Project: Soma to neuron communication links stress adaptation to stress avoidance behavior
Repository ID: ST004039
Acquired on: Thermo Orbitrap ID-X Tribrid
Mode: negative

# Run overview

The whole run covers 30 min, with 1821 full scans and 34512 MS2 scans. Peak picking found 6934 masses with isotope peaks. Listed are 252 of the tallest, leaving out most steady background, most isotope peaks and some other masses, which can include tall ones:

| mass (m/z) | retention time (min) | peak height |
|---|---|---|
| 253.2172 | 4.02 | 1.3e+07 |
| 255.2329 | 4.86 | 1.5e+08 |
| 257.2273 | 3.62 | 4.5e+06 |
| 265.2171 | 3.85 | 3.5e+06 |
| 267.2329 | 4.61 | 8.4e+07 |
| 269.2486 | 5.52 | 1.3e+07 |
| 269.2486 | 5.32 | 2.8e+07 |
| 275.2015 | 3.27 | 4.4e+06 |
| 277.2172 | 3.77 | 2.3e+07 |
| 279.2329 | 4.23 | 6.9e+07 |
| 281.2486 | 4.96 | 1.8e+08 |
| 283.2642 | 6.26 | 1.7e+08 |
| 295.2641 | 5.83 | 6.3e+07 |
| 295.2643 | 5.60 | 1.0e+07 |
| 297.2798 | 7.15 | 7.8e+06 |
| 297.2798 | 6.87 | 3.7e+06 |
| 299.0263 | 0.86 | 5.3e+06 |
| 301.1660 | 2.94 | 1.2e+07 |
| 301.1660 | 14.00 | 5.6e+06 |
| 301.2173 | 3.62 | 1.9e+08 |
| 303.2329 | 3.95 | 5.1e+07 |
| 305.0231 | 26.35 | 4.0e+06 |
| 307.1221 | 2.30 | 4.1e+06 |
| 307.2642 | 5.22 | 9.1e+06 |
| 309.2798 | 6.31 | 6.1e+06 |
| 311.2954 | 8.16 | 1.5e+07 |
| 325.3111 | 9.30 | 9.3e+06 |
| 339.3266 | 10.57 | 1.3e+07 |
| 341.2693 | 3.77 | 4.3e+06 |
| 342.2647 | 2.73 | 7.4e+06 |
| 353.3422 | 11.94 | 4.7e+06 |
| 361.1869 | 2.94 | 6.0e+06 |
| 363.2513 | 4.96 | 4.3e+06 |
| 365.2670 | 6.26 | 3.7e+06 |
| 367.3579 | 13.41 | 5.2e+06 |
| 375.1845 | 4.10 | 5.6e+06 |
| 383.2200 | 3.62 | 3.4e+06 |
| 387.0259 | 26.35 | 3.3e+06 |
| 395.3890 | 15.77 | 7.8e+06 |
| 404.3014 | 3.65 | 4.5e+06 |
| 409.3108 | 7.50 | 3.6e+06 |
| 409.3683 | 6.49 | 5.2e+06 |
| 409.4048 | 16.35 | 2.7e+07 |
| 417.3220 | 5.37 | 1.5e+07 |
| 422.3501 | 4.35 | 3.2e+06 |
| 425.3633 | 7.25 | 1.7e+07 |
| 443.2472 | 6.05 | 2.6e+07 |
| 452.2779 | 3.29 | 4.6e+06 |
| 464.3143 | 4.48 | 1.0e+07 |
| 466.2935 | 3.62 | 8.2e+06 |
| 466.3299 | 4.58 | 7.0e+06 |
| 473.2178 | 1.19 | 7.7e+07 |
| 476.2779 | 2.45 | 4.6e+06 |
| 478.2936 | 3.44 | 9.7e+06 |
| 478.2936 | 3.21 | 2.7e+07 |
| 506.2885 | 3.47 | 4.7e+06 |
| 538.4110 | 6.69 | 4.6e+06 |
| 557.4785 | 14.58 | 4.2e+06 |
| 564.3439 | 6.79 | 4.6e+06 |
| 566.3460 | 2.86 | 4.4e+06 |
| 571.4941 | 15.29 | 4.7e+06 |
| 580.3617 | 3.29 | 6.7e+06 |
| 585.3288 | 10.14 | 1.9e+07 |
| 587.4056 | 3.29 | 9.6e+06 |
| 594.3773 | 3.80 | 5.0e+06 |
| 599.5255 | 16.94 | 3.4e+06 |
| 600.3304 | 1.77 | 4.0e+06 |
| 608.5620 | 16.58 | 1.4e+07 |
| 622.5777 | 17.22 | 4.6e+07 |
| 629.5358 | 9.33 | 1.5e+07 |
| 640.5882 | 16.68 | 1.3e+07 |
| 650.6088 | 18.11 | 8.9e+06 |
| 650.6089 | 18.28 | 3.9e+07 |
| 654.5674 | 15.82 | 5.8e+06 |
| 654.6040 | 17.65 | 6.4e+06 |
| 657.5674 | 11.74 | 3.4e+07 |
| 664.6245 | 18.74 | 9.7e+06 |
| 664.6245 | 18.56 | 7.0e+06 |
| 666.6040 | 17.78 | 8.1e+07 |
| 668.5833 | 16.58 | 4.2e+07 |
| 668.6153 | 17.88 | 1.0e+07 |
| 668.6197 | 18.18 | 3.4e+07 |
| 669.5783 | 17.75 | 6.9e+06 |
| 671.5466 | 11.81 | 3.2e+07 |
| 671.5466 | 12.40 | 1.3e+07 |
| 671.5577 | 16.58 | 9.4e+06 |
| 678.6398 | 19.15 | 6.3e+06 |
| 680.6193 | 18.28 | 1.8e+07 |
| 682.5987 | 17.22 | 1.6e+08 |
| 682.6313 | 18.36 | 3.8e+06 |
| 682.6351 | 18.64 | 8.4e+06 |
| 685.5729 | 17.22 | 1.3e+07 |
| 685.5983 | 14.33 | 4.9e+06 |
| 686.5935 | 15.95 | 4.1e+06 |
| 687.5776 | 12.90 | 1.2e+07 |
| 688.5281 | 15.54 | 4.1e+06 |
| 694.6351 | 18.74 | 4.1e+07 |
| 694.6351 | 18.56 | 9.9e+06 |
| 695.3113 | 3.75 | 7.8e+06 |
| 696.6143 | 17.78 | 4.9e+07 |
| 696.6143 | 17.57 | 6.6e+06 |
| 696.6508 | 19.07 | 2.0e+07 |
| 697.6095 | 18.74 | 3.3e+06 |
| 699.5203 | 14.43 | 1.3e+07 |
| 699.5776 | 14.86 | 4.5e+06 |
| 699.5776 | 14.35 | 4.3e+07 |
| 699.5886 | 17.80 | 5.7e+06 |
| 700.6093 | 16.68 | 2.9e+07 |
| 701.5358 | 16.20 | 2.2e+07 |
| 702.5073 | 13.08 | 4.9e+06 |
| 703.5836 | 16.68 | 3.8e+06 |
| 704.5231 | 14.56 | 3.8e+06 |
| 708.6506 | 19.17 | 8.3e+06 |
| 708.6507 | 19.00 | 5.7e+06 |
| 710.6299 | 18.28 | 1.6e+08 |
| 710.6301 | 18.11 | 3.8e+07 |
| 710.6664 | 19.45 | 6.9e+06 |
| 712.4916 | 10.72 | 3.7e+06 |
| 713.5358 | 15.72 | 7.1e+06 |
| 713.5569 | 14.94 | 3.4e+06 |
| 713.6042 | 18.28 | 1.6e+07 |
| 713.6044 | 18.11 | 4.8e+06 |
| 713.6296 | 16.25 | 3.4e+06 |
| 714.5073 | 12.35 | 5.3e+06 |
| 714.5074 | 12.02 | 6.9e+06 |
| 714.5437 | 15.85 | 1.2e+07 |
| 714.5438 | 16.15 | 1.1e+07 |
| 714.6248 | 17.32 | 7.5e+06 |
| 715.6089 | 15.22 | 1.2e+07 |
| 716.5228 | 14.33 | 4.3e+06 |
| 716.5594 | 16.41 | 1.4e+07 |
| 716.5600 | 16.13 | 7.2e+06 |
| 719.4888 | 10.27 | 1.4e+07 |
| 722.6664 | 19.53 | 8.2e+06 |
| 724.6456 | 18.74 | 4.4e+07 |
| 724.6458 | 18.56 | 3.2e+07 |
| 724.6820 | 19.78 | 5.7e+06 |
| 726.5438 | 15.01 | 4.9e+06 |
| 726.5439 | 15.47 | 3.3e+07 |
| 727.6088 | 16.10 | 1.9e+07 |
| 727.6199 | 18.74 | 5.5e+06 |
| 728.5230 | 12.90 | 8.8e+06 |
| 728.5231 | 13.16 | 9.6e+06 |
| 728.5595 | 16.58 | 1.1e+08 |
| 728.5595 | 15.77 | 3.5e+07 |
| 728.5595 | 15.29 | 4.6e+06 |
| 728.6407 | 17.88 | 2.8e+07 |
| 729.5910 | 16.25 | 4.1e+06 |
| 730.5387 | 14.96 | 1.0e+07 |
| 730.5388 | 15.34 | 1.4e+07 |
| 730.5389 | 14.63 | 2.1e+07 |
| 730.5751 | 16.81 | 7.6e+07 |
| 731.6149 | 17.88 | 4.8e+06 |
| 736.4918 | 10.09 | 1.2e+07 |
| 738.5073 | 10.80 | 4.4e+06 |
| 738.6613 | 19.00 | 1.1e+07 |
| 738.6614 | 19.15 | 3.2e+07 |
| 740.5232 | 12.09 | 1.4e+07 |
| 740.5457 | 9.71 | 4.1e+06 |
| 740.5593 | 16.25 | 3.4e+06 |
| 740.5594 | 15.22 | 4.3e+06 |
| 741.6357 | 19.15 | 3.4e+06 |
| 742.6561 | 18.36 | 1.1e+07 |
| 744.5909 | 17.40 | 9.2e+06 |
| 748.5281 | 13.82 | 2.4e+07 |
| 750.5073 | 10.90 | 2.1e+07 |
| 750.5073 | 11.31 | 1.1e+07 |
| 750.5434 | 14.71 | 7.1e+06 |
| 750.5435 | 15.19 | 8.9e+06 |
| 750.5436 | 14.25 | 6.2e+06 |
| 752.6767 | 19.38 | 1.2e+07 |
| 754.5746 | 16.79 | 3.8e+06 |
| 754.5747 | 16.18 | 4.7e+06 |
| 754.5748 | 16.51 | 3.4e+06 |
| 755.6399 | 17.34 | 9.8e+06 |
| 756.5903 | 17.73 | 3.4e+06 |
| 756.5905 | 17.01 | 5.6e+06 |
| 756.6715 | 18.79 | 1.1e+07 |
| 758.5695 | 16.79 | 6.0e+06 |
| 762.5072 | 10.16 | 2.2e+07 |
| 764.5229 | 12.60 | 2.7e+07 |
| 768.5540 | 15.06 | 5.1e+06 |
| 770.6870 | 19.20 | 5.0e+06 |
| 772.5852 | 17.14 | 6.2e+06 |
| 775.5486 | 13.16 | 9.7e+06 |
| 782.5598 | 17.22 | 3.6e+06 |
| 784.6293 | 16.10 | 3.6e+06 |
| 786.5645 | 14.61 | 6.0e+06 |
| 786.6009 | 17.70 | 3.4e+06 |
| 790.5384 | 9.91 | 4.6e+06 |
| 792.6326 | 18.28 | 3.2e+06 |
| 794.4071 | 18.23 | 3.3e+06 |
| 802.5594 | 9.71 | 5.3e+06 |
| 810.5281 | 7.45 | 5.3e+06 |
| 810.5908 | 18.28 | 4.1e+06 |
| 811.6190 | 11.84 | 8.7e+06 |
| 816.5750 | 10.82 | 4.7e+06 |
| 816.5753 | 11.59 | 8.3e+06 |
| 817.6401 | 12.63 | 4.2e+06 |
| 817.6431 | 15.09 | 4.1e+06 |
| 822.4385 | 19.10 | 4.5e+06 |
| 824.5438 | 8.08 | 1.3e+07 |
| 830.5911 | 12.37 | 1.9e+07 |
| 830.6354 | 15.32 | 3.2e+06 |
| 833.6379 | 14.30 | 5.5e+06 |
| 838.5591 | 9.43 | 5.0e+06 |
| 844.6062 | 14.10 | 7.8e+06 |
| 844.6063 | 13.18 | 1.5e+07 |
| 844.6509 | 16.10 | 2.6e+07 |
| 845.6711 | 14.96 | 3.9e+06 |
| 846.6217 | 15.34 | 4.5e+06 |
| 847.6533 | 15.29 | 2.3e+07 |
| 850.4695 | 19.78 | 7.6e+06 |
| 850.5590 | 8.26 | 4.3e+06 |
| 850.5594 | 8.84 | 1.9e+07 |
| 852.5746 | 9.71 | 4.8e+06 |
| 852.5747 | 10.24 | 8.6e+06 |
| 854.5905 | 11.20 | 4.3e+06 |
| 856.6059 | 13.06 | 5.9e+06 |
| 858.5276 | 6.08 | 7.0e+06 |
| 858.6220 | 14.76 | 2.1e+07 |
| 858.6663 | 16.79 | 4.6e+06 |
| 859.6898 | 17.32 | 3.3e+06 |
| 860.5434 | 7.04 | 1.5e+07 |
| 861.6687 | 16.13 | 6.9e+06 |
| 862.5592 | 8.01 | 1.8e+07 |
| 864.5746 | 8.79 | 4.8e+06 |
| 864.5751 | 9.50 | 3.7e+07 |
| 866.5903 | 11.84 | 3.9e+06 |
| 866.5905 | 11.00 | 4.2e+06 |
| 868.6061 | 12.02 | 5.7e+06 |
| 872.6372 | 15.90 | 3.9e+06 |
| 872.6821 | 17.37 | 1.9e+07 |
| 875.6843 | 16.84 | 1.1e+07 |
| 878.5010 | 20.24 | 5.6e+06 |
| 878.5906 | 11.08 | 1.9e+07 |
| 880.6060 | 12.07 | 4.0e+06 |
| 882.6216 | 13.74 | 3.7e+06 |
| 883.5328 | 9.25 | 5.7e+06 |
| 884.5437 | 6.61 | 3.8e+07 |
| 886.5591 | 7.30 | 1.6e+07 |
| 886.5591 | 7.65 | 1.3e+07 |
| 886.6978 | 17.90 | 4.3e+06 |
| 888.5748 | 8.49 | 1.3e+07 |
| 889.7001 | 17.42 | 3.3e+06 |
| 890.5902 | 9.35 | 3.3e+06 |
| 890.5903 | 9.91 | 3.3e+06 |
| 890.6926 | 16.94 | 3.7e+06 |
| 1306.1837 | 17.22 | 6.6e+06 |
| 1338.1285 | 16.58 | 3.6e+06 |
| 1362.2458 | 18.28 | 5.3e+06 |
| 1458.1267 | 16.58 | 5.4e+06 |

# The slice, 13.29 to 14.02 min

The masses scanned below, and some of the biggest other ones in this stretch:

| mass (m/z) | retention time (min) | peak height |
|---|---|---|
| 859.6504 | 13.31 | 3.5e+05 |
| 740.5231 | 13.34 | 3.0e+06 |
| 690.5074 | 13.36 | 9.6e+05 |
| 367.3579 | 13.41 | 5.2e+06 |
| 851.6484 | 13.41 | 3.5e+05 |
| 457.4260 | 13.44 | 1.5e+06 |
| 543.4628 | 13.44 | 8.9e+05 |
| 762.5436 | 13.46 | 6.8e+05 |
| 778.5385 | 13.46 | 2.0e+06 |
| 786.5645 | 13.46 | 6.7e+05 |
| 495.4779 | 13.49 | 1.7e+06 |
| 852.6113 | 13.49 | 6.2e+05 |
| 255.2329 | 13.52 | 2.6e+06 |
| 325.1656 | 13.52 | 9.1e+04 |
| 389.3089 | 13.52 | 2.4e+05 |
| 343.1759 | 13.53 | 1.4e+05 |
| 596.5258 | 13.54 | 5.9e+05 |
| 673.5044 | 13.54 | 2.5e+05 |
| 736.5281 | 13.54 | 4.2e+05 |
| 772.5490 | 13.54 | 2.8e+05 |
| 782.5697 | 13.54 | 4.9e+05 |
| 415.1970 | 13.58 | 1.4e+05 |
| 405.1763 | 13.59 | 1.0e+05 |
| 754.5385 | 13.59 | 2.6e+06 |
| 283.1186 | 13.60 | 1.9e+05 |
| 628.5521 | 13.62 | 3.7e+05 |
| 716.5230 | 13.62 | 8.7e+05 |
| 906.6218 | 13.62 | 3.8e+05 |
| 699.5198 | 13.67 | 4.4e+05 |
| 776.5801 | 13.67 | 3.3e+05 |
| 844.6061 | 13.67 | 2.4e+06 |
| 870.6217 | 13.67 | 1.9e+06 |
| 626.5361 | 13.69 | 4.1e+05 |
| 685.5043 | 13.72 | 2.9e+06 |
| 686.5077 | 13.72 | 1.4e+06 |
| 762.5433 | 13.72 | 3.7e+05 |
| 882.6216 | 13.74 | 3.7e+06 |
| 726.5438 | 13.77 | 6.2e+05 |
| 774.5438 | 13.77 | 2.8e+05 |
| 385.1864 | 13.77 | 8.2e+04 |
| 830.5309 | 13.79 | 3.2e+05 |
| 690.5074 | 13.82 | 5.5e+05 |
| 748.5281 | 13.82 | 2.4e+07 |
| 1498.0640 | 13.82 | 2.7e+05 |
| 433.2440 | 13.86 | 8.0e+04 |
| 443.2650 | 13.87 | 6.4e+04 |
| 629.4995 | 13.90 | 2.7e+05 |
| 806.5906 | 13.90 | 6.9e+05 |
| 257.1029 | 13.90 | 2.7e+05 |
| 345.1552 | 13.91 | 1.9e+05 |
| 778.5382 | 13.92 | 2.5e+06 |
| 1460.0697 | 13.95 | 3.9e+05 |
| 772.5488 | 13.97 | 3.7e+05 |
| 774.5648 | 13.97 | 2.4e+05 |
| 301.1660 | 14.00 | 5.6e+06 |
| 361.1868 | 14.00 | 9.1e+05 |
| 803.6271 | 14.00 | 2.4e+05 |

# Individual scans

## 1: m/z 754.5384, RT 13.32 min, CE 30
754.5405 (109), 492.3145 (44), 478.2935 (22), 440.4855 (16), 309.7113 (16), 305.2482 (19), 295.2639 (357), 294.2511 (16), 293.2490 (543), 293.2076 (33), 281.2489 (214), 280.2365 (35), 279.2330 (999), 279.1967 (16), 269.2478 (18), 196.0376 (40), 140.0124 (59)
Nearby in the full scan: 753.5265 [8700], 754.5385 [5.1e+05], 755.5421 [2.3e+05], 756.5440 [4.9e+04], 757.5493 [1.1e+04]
Lipid: PE 37:3 (C42H78NO8P, [M-H]-).
Fragment ions:
- 140.0124 = C2H7NO4P-
- 196.0376 = C5H11NO5P-
- 279.2330 = C18H31O2-
- 281.2489 = C18H33O2-
- 293.2490 = C19H33O2-
- 295.2639 = C19H35O2-
- 754.5405 = C42H77NO8P- (precursor)

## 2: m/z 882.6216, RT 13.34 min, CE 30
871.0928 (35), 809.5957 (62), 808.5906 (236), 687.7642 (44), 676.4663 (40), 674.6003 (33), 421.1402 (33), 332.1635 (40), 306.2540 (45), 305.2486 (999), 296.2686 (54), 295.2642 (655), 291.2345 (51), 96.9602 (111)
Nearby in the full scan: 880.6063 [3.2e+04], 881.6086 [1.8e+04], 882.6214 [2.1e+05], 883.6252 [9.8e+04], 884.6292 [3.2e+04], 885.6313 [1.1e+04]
Lipid: PC 19:1_20:3 (C47H86NO8P, [M+CH3COO]-).
Fragment ions:
- 295.2642 = C19H35O2-
- 305.2486 = C20H33O2-

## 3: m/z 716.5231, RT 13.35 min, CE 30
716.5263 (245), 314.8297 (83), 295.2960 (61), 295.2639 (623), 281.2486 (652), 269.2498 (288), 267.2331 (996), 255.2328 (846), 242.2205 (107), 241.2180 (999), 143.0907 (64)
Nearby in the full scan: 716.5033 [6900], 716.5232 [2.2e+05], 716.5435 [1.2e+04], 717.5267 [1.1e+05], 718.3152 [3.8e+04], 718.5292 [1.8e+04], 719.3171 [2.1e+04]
C39H75NO8P-; most likely C39H76NO8P as [M-H]-. No structure assigned. Class: Glycerophospholipids.
Fragment ions:
- 241.2180 = C15H29O2-
- 255.2328 = C16H31O2-
- 267.2331 = C17H31O2-
- 281.2486 = C18H33O2-
- 295.2639 = C19H35O2-
- 716.5263 = C39H75NO8P- (precursor)

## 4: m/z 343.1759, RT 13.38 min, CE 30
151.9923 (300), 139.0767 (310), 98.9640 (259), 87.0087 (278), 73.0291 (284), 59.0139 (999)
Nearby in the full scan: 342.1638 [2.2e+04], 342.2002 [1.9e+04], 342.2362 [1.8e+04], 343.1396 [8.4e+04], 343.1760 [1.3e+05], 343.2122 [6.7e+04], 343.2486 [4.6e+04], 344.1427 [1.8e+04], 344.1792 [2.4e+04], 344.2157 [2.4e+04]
The ion is C17H27O7-.
Fragment ions:
- 59.0139 = C2H3O2-
- 73.0291 = C3H5O2-
- 87.0087 = C3H3O3-
- 139.0767 = C8H11O2-

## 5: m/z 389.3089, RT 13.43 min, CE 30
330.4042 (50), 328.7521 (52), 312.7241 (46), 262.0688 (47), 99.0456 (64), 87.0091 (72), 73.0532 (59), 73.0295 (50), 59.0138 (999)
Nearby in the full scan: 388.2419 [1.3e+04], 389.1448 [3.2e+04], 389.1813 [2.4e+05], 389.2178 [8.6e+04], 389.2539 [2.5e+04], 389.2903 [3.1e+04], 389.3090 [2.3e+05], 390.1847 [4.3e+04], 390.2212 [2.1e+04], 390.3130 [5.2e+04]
Ranked ion formulas (unconfirmed): C22H45O3S-, score 0.47. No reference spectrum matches. The spectrum may be mixed.

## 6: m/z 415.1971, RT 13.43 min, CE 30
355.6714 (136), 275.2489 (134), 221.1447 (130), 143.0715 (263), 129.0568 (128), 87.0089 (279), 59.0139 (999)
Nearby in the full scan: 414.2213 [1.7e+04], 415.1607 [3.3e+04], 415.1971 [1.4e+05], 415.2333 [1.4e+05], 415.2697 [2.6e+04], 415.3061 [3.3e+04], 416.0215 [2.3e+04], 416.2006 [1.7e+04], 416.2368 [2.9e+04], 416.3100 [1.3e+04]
Ion formula probably C20H31O9-. The spectrum may be mixed.
Fragment ions:
- 59.0139 = C2H3O2-
- 87.0089 = C3H3O3-
- 143.0715 = C7H11O3-

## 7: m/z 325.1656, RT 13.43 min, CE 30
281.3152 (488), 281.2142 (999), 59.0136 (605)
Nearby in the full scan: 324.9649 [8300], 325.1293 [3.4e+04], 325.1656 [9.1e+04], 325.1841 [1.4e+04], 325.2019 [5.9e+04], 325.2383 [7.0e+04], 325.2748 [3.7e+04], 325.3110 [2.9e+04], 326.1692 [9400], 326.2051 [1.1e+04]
Ion formula probably C17H25O6-. This ion alone may not settle the call. The spectrum may be mixed.

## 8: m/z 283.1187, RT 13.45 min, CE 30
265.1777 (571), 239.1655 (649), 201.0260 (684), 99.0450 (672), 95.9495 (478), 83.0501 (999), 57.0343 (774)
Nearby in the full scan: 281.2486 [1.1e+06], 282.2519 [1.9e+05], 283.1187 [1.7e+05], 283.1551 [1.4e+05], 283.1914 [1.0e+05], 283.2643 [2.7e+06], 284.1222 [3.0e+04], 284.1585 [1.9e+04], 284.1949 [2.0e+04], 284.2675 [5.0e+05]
Ion formula probably C14H19O6-. This scan alone may not settle the call. The spectrum may be mixed.
Fragment ions:
- 57.0343 = C3H5O-
- 83.0501 = C5H7O-
- 99.0450 = C5H7O2-

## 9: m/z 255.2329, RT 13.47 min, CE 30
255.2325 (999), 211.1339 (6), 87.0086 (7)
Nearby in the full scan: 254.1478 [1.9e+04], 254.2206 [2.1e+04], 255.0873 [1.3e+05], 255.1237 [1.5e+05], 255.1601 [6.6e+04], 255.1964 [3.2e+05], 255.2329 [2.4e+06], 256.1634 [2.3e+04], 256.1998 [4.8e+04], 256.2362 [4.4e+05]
Ion formula probably C16H31O2-. This scan alone may not settle the call.

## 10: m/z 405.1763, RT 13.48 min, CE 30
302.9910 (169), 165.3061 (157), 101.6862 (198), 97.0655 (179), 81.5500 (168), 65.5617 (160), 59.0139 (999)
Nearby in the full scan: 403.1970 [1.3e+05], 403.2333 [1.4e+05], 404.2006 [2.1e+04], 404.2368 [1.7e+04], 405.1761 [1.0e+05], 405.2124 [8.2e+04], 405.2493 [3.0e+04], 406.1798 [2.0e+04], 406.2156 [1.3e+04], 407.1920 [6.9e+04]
The ion is C18H29O10-. The spectrum may be mixed.
Fragment ions:
- 59.0139 = C2H3O2-
- 97.0655 = C6H9O-

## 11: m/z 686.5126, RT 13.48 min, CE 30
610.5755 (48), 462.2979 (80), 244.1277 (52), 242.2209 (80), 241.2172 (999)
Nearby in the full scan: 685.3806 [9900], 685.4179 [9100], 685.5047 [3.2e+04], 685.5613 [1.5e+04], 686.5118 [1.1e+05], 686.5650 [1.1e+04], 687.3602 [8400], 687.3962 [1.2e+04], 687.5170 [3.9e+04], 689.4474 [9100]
Ion formula probably C38H73NO7P-.
Fragment ions:
- 241.2172 = C15H29O2-
- 462.2979 = C23H45NO6P-

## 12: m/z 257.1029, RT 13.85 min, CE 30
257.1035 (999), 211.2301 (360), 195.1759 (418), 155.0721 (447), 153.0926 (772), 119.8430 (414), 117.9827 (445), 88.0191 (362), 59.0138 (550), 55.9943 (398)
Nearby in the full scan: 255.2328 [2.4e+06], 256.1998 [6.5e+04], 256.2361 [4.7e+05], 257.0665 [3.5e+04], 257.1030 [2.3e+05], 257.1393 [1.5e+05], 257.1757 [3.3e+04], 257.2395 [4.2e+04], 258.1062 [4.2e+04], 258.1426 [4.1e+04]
The ion is C12H17O6-. This scan alone may not settle the call. The spectrum may be mixed.

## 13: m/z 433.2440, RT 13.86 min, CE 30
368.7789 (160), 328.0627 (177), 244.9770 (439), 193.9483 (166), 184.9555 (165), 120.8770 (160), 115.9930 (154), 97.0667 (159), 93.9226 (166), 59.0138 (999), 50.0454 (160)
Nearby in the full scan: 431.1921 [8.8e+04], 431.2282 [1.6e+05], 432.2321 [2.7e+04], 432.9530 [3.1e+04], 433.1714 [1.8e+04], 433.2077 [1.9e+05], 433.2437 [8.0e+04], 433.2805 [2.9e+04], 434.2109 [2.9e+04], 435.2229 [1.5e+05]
Ion formula probably C21H37O9-. This ion alone may not settle the call. Much of the strong signal is not assigned to this ion. The spectrum may be mixed.

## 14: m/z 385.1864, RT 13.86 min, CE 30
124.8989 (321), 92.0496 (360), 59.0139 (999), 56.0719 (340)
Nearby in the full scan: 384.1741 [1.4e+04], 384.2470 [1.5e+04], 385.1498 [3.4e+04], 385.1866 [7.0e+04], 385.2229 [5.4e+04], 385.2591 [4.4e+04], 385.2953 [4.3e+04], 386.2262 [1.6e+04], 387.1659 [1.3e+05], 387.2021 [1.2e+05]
Ion formula probably C19H29O8-. The spectrum may be mixed.

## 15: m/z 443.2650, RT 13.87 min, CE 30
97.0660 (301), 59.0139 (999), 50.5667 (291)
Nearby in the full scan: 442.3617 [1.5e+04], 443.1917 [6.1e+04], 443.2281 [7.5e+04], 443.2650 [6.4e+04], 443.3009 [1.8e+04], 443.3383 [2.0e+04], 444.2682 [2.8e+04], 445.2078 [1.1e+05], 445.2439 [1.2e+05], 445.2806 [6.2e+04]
Ion formula probably C23H39O8-. This ion alone may not settle the call. The spectrum may be mixed.
Fragment ions:
- 59.0139 = C2H3O2-
- 97.0660 = C6H9O-

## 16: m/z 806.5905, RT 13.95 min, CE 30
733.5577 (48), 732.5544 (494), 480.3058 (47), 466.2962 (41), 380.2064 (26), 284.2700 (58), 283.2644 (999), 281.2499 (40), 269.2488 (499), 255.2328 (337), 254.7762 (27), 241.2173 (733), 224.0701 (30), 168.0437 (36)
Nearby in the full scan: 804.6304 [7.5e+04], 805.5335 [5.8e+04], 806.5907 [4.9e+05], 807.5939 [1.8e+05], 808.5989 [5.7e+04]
Level 3: PC 33:0 | C41H82NO8P | [M+CH3COO]-. Only the total of carbons and double bonds is known.
Fragment ions:
- 241.2173 = C15H29O2-
- 255.2328 = C16H31O2-
- 269.2488 = C17H33O2-
- 283.2644 = C18H35O2-
- 732.5544 = C40H79NO8P-

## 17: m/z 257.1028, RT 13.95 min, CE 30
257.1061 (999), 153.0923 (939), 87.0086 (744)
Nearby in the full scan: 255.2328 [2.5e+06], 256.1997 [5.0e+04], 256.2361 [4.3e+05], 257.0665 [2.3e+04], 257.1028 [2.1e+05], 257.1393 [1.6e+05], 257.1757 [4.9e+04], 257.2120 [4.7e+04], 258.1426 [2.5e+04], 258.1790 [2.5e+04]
The ion is C12H17O6-.
Fragment ions:
- 87.0086 = C3H3O3-
- 153.0923 = C9H13O2-

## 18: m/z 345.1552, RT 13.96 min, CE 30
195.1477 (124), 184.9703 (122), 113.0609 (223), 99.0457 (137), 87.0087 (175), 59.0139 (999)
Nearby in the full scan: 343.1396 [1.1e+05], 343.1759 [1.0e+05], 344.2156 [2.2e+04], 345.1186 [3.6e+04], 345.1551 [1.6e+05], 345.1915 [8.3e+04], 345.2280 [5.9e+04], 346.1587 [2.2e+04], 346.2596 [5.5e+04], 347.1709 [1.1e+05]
The ion is C16H25O8-.
Fragment ions:
- 59.0139 = C2H3O2-
- 87.0087 = C3H3O3-
- 99.0457 = C5H7O2-
- 113.0609 = C6H9O2-

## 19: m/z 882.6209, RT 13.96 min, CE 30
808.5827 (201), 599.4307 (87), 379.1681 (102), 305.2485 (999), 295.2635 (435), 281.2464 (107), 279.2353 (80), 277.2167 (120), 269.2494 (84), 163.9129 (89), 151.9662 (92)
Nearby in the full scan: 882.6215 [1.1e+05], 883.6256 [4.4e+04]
The fragments point to phosphatidylcholine: PC 19:1_20:3, C47H86NO8P, [M+CH3COO]-.
Fragment ions:
- 269.2494 = C17H33O2-
- 277.2167 = C18H29O2-
- 295.2635 = C19H35O2-
- 305.2485 = C20H33O2-
- 379.1681 = C20H28O5P-

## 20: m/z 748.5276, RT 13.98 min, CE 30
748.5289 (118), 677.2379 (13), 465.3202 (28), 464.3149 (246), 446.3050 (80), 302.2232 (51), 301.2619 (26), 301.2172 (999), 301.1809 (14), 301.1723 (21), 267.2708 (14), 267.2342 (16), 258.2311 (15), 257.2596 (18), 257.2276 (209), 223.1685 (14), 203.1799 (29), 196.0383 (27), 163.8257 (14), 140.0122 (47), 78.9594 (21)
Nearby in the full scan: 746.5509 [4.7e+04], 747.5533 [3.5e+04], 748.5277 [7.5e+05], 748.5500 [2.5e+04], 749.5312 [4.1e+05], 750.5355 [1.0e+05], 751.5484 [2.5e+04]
C43H75NO7P-; most likely C43H76NO7P as [M-H]-. No structure assigned. Class: Glycerophospholipids.
Fragment ions:
- 140.0122 = C2H7NO4P-
- 257.2276 = C19H29-
- 301.2172 = C20H29O2-
- 446.3050 = C23H45NO5P-
- 464.3149 = C23H47NO6P-
- 748.5289 = C43H75NO7P- (precursor)

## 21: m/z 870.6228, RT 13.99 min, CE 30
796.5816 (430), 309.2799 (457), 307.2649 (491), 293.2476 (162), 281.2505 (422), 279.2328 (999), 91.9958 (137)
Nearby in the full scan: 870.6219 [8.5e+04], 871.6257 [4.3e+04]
Level 3: PC 18:2_20:1 | C46H86NO8P | [M+CH3COO]-.
Fragment ions:
- 279.2328 = C18H31O2-
- 293.2476 = C19H33O2-
- 307.2649 = C20H35O2-
- 309.2799 = C20H37O2-

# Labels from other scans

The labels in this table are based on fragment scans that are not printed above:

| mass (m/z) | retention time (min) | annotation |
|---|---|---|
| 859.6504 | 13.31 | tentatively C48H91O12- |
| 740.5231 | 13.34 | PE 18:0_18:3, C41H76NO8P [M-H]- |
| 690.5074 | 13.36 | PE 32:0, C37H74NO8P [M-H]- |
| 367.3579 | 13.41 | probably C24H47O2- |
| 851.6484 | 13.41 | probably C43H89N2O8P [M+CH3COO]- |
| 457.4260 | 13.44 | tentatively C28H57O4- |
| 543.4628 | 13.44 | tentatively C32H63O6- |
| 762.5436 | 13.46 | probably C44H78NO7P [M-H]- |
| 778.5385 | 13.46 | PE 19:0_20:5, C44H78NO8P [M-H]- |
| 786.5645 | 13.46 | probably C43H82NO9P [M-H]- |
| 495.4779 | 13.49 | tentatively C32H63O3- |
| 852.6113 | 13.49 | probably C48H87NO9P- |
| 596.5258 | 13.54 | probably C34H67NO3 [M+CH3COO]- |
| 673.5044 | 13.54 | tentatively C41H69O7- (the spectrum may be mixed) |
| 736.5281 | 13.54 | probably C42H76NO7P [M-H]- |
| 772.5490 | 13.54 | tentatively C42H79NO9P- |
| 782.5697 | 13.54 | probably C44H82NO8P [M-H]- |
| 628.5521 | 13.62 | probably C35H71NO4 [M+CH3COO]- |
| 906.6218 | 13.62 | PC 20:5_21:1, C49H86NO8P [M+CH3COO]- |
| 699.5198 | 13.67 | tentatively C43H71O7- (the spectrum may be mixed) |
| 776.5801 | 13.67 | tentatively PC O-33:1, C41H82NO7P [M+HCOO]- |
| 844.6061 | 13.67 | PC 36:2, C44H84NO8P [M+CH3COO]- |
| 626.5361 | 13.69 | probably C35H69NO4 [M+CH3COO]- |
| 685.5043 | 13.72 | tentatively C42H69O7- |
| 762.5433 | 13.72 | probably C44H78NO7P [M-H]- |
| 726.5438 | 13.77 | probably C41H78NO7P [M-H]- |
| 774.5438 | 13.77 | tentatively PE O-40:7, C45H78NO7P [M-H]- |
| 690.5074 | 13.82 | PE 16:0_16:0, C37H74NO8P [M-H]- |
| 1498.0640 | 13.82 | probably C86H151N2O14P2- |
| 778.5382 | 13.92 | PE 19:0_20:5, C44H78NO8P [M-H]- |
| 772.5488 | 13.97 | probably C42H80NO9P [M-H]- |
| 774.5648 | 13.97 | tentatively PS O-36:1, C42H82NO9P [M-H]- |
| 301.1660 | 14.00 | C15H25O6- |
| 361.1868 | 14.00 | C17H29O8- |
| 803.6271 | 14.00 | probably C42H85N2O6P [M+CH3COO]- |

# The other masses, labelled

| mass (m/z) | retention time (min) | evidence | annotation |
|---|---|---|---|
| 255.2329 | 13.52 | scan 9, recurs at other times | tentatively C16H31O2- (perhaps background, or a peak's tail) |
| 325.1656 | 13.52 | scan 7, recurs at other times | tentatively C17H25O6- (the spectrum may be mixed) (perhaps background, or a peak's tail) |
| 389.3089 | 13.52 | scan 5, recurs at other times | no label (perhaps background, or a peak's tail) |
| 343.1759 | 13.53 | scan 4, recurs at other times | C17H27O7- (perhaps background, or a peak's tail) |
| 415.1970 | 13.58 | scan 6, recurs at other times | tentatively C20H31O9- (the spectrum may be mixed) (perhaps background, or a peak's tail) |
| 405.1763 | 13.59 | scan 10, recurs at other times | C18H29O10- (the spectrum may be mixed) (perhaps background, or a peak's tail) |
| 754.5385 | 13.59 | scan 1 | PE 37:3, C42H78NO8P [M-H]- |
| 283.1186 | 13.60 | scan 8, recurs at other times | tentatively C14H19O6- (the spectrum may be mixed) (perhaps background, or a peak's tail) |
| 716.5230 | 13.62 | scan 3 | probably C39H76NO8P [M-H]- |
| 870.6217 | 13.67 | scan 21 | PC 18:2_20:1, C46H86NO8P [M+CH3COO]- |
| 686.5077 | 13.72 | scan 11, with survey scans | probably an isotope peak of 685.5043, and not the ion that its scan alone suggests |
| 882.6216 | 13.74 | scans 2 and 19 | PC 19:1_20:3, C47H86NO8P [M+CH3COO]- |
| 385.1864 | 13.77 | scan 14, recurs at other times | tentatively C19H29O8- (the spectrum may be mixed) (perhaps background, or a peak's tail) |
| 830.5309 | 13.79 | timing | probably [M-H+CH3COONa]- of the molecule that gives 748.5281 (C43H76NO7P) |
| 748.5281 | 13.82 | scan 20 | probably C43H76NO7P [M-H]- |
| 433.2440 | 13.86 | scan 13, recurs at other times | tentatively C21H37O9- (the spectrum may be mixed) (perhaps background, or a peak's tail) |
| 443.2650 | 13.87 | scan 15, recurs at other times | tentatively C23H39O8- (the spectrum may be mixed) (perhaps background, or a peak's tail) |
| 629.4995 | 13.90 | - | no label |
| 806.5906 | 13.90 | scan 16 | PC 33:0, C41H82NO8P [M+CH3COO]- |
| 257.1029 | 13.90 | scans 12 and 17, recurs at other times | probably C12H17O6- (the spectrum may be mixed) (perhaps background, or a peak's tail) |
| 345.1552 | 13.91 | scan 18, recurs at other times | C16H25O8- (perhaps background, or a peak's tail) |
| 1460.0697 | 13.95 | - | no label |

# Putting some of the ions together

- At 13.82 min, 2 masses probably come from one molecule, C43H76NO7P: 748.5281 [M-H]- and 830.5309 [M-H+CH3COONa]-.